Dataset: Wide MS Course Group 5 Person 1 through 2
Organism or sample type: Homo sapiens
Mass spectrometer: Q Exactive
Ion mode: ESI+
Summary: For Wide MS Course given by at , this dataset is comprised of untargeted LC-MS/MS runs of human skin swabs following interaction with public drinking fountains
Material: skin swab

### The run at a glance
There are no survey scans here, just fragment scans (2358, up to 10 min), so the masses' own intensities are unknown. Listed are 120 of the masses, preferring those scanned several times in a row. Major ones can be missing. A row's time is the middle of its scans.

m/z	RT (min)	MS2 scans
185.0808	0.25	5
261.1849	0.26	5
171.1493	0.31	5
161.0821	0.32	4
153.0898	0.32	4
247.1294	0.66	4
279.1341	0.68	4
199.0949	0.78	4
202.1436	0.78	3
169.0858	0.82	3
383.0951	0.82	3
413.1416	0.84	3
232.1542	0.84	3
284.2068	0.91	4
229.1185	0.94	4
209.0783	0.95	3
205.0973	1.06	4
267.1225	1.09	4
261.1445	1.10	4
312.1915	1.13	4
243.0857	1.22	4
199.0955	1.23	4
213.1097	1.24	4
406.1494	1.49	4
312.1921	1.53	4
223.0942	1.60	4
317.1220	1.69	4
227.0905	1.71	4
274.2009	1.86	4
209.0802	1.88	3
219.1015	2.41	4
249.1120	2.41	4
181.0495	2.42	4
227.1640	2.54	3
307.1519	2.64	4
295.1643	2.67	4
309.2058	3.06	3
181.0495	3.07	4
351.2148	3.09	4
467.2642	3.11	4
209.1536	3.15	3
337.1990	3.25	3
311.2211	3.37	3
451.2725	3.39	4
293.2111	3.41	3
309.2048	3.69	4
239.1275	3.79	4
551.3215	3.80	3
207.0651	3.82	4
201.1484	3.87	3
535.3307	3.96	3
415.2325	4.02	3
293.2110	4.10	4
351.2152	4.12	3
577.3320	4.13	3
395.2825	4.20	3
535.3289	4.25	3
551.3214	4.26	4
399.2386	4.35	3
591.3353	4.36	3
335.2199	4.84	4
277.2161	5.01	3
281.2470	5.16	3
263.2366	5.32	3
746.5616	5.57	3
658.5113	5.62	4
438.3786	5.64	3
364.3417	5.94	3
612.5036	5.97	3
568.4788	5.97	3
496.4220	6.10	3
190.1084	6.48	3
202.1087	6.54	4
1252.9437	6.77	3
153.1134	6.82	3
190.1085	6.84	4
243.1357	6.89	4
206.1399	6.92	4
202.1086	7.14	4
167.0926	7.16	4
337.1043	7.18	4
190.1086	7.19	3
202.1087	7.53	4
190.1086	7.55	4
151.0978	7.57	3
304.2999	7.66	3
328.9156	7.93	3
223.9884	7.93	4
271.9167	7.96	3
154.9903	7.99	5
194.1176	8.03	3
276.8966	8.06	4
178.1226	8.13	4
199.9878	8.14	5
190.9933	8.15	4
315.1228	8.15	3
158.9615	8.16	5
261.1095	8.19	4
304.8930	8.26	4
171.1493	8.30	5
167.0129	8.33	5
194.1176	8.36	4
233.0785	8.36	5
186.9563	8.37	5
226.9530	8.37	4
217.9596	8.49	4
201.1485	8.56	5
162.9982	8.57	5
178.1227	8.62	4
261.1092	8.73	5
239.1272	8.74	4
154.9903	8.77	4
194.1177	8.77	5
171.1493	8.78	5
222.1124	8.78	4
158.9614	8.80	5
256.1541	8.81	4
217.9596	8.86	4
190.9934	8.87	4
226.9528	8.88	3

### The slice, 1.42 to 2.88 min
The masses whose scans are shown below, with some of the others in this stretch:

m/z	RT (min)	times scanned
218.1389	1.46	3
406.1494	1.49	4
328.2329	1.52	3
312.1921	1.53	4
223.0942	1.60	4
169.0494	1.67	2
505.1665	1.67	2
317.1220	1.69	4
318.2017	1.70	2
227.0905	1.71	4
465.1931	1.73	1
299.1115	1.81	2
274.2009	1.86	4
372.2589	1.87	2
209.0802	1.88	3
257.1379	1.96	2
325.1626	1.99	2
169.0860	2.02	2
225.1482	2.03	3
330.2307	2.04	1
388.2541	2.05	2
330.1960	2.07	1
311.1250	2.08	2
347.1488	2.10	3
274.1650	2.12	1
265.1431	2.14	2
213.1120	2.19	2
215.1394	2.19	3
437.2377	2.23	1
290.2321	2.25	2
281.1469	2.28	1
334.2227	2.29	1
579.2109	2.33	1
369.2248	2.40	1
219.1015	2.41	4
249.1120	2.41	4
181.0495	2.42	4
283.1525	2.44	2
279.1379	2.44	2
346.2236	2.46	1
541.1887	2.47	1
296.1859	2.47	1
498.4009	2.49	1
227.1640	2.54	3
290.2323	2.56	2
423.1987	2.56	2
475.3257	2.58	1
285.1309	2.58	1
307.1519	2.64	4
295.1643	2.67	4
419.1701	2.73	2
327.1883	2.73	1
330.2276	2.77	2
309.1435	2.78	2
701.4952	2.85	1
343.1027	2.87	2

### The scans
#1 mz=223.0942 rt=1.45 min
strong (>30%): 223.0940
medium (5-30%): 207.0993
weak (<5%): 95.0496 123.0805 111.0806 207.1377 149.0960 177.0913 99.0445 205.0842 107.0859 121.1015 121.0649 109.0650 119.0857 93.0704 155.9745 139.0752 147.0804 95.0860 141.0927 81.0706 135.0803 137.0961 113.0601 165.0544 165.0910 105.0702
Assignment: Tentative composition C10H16NaO4+. Confidence 0.69.
Annotated peaks:
- 223.0940 = C10H16NaO4+ precursor
- 205.0842 = C10H14NaO3+ loss of H2O
- 165.0910 = C10H13O2+
- 149.0960 = C10H13O+
- 147.0804 = C10H11O+
- 139.0752 = C8H11O2+ loss of C2H5NaO2
- 137.0961 = C9H13O+ loss of CH3NaO3
- 135.0803 = C9H11O+
- 121.1015 = C9H13+
- 121.0649 = C8H9O+
- 119.0857 = C9H11+
- 113.0601 = C6H9O2+
- 111.0806 = C7H11O+
- 109.0650 = C7H9O+
- 107.0859 = C8H11+
- 105.0702 = C8H9+
- 99.0445 = C5H7O2+
- 95.0860 = C7H11+
- 95.0496 = C6H7O+
- 93.0704 = C7H9+
- 81.0706 = C6H9+

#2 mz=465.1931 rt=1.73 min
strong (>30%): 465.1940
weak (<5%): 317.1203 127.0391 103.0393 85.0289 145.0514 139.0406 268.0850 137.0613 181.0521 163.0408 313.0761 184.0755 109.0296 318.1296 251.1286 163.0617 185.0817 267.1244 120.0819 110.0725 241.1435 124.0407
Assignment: Small ions: 127.0391 C6H7O3+, 103.0393 C4H7O3+, 85.0289 C4H5O2+. Formula: undetermined. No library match.

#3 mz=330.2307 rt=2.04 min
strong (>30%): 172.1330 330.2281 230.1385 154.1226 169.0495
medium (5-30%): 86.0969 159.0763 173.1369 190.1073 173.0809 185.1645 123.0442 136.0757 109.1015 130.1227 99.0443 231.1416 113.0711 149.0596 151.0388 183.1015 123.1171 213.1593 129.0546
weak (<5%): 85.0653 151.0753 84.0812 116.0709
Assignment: Small ions: 123.1171 C9H15+, 123.0442 C7H7O2+, 113.0711 C5H9N2O+, 109.1015 C8H13+, 99.0443 C5H7O2+, 86.0969 C5H12N+. Formula: undetermined. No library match.

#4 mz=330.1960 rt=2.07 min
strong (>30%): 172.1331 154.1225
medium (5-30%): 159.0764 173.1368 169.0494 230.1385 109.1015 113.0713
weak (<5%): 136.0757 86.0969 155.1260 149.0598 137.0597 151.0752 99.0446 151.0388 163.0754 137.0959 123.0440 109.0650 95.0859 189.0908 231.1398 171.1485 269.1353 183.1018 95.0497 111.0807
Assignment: Small ions: 113.0713 C5H9N2O+, 109.1015 C8H13+. Formula: undetermined. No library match.

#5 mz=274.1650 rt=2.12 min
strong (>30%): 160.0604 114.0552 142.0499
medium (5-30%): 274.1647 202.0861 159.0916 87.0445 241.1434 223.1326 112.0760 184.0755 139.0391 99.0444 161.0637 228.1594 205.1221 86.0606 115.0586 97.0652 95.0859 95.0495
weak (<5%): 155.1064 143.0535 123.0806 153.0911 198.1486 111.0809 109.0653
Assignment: C13H24NO5+; most likely C13H23NO5 as [M+H]+. No structure assigned. Confidence 0.80. Likely class: Carboxylic acids and derivatives.
Annotated peaks:
- 274.1647 = C13H24NO5+ precursor
- 228.1594 = C12H22NO3+ loss of CH2O2
- 198.1486 = C11H20NO2+ loss of C2H4O3
- 160.0604 = C6H10NO4+
- 155.1064 = C9H15O2+
- 153.0911 = C9H13O2+
- 142.0499 = C6H8NO3+
- 139.0391 = C7H7O3+
- 114.0552 = C5H8NO2+
- 112.0760 = C6H10NO+
- 111.0809 = C7H11O+
- 109.0653 = C7H9O+
- 99.0444 = C5H7O2+
- 97.0652 = C6H9O+
- 95.0859 = C7H11+
- 95.0495 = C6H7O+
- 87.0445 = C4H7O2+
- 86.0606 = C4H8NO+

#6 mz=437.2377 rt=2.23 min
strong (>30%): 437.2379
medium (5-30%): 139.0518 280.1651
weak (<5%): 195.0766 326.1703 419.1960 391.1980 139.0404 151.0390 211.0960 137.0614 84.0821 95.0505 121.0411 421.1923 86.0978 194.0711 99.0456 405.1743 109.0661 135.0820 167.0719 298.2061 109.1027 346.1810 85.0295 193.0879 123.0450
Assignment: Losses from the precursor: C2H6O to 391.1980. Small ions: 123.0450 C7H7O2+. Formula: undetermined. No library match.

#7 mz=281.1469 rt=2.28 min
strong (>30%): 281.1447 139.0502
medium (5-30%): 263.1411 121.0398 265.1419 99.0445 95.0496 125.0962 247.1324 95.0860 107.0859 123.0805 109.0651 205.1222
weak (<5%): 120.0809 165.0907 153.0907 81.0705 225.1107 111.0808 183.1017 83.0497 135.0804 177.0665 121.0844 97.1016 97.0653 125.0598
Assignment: Small ions: 111.0808 C7H11O+, 109.0651 C7H9O+, 107.0859 C8H11+, 99.0445 C5H7O2+, 97.1016 C7H13+, 97.0653 C6H9O+, 95.0860 C7H11+, 95.0496 C6H7O+, 83.0497 C5H7O+, 81.0705 C6H9+. Formula: undetermined. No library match.

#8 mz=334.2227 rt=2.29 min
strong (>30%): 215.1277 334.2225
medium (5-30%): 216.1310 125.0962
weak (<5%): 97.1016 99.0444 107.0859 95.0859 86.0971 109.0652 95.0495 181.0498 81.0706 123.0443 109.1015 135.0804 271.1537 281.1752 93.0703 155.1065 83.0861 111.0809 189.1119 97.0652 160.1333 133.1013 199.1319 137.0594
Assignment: Tentative composition C16H32NO6+. This spectrum alone may not be enough to confirm it. Confidence 0.64.
Annotated peaks:
- 334.2225 = C16H32NO6+ precursor
- 215.1277 = C11H19O4+
- 97.1016 = C7H13+

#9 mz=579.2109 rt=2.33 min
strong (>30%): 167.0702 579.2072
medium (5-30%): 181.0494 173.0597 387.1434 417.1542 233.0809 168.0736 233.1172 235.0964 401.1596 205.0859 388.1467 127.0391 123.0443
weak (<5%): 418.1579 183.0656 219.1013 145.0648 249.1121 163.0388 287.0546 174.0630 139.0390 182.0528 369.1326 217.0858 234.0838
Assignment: Small ions: 127.0391 C6H7O3+, 123.0443 C7H7O2+. Formula: undetermined. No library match.

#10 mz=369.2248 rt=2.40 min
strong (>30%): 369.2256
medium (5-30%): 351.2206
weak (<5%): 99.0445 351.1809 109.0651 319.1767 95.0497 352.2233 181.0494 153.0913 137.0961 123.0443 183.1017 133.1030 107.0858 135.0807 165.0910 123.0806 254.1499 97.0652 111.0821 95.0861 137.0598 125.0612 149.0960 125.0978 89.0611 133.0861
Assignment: Tentative composition C20H33O6+. Possibly formed in the source. Confidence 0.84.
Annotated peaks:
- 369.2256 = C20H33O6+ precursor
- 183.1017 = C10H15O3+
- 181.0494 = C9H9O4+
- 165.0910 = C10H13O2+
- 153.0913 = C9H13O2+
- 149.0960 = C10H13O+
- 137.0961 = C9H13O+
- 137.0598 = C8H9O2+
- 135.0807 = C9H11O+
- 133.0861 = C6H13O3+
- 123.0443 = C7H7O2+
- 109.0651 = C7H9O+
- 107.0858 = C8H11+
- 99.0445 = C5H7O2+
- 97.0652 = C6H9O+
- 95.0861 = C7H11+
- 95.0497 = C6H7O+

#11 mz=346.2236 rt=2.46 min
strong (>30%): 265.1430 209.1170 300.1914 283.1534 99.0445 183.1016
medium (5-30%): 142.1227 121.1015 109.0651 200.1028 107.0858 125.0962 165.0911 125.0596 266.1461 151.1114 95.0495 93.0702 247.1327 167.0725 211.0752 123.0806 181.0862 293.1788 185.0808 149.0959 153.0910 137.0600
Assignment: Small ions: 121.1015 C9H13+, 109.0651 C7H9O+, 107.0858 C8H11+, 99.0445 C5H7O2+, 95.0495 C6H7O+, 93.0702 C7H9+. Formula: undetermined. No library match.

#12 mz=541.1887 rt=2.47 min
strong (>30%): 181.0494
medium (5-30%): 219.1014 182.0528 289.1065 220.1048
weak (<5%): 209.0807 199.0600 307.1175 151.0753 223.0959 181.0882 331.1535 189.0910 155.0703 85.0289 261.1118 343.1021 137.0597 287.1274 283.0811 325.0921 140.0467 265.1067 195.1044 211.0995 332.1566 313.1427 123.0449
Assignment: Candidate ion formulas, none certain: C20H33N2O15+ 0.15. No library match.

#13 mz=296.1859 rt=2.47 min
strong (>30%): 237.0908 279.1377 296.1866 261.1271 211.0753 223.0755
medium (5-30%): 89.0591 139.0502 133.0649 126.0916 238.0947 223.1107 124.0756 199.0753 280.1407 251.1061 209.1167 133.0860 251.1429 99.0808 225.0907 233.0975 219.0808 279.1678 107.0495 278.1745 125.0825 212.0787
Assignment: The ion is C16H26NO4+. This scan alone may not settle the call. Much of the strong signal is not assigned to this ion.

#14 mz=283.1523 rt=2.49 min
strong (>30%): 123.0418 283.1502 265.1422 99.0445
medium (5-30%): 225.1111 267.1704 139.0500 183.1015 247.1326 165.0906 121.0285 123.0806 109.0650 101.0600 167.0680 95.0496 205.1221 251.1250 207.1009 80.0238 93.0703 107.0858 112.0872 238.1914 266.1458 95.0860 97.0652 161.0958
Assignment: Losses from the precursor: H2O to 265.1422, 2 H2O to 247.1326. Small ions: 109.0650 C7H9O+, 107.0858 C8H11+, 101.0600 C5H9O2+, 99.0445 C5H7O2+, 97.0652 C6H9O+, 95.0860 C7H11+, 93.0703 C7H9+, 80.0238 C3H2N3+. Formula: undetermined. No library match.

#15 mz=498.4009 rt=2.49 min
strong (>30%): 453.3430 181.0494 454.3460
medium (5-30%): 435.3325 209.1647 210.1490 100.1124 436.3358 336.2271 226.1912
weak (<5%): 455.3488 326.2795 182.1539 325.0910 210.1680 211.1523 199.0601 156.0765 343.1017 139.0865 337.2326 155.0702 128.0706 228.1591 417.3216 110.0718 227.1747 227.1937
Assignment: Losses from the precursor: C2H7N to 453.3430. Small ions: 100.1124 C6H14N+. Formula: undetermined. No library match.

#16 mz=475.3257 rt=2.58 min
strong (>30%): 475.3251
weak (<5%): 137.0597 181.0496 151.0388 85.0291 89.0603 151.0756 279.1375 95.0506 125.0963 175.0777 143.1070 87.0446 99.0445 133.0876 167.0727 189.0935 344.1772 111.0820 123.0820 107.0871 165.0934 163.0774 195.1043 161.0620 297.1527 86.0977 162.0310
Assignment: Small ions: 143.1070 C8H15O2+, 99.0445 C5H7O2+, 89.0603 C4H9O2+, 87.0446 C4H7O2+, 85.0291 C4H5O2+. Formula: undetermined. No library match.

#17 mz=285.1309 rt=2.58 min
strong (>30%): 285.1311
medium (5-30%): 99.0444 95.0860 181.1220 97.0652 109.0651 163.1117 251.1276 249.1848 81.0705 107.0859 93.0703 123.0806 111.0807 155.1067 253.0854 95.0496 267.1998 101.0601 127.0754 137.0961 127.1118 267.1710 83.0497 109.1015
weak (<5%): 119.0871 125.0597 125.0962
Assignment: Tentative composition C12H22NaO6+. Another ion of the same compound would help confirm this. Confidence 0.64.
Annotated peaks:
- 285.1311 = C12H22NaO6+ precursor
- 181.1220 = C11H17O2+
- 163.1117 = C11H15O+
- 155.1067 = C9H15O2+
- 137.0961 = C9H13O+
- 127.1118 = C8H15O+
- 127.0754 = C7H11O2+
- 125.0597 = C7H9O2+
- 111.0807 = C7H11O+
- 109.1015 = C8H13+
- 109.0651 = C7H9O+
- 107.0859 = C8H11+
- 101.0601 = C5H9O2+
- 99.0444 = C5H7O2+
- 97.0652 = C6H9O+
- 95.0860 = C7H11+
- 95.0496 = C6H7O+
- 93.0703 = C7H9+
- 83.0497 = C5H7O+
- 81.0705 = C6H9+

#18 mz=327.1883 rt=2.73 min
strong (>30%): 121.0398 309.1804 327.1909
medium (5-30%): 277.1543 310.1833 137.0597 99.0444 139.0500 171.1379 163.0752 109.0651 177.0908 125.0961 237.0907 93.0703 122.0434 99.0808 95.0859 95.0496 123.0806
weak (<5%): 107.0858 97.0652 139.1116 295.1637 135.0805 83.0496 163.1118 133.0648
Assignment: Small ions: 109.0651 C7H9O+, 99.0808 C6H11O+, 99.0444 C5H7O2+, 95.0859 C7H11+, 95.0496 C6H7O+, 93.0703 C7H9+. Formula: undetermined. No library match.

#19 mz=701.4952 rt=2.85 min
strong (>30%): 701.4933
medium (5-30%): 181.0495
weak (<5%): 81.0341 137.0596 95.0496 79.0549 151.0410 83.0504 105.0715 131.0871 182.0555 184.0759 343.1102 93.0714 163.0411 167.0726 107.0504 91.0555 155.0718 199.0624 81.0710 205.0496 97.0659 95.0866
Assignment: Small ions: 95.0496 C6H7O+, 81.0341 C5H5O+, 79.0549 C6H7+. Formula: undetermined. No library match.

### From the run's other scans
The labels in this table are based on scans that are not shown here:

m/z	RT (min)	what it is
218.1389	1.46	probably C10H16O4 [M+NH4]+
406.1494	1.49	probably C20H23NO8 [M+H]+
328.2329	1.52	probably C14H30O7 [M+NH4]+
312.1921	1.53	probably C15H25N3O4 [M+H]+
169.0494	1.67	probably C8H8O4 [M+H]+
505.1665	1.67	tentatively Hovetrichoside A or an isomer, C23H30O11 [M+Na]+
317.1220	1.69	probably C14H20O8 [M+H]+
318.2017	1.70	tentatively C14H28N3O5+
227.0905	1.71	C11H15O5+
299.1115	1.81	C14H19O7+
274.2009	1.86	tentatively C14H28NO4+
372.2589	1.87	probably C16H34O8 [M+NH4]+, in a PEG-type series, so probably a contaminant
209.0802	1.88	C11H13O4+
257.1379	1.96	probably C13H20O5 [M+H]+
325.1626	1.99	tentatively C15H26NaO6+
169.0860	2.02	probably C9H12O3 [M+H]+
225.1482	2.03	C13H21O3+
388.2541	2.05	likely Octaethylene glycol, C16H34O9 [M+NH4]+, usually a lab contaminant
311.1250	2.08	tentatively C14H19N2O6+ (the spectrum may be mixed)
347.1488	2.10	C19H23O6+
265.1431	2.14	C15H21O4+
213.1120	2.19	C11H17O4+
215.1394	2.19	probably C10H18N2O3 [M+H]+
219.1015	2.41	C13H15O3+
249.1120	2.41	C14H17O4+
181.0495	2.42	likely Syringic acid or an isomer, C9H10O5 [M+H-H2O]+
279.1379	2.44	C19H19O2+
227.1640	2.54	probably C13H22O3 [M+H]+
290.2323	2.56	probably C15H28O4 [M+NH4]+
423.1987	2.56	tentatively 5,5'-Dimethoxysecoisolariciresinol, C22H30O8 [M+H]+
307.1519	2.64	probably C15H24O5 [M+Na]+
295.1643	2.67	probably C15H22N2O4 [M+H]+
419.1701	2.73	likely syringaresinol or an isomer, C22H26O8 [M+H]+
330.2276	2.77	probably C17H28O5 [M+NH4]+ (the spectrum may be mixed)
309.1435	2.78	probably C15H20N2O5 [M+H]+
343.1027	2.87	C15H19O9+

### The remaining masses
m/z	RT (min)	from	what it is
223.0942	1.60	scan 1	tentatively C10H16NaO4+
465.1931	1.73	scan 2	unassigned
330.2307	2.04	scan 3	unassigned
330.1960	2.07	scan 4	unassigned
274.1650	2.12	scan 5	probably C13H23NO5 [M+H]+
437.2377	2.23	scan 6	unassigned
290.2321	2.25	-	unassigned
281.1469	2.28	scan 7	unassigned
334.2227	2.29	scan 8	tentatively C16H32NO6+
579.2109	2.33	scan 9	unassigned
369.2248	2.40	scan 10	tentatively C20H33O6+
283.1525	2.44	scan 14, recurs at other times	unassigned (perhaps background, or a peak's tail)
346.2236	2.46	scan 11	unassigned
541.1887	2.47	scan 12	unassigned
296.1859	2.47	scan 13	probably C16H26NO4+ (the spectrum may be mixed)
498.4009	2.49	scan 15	unassigned
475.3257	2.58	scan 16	unassigned
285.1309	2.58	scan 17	tentatively C12H22NaO6+
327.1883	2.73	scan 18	unassigned
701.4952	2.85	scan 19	unassigned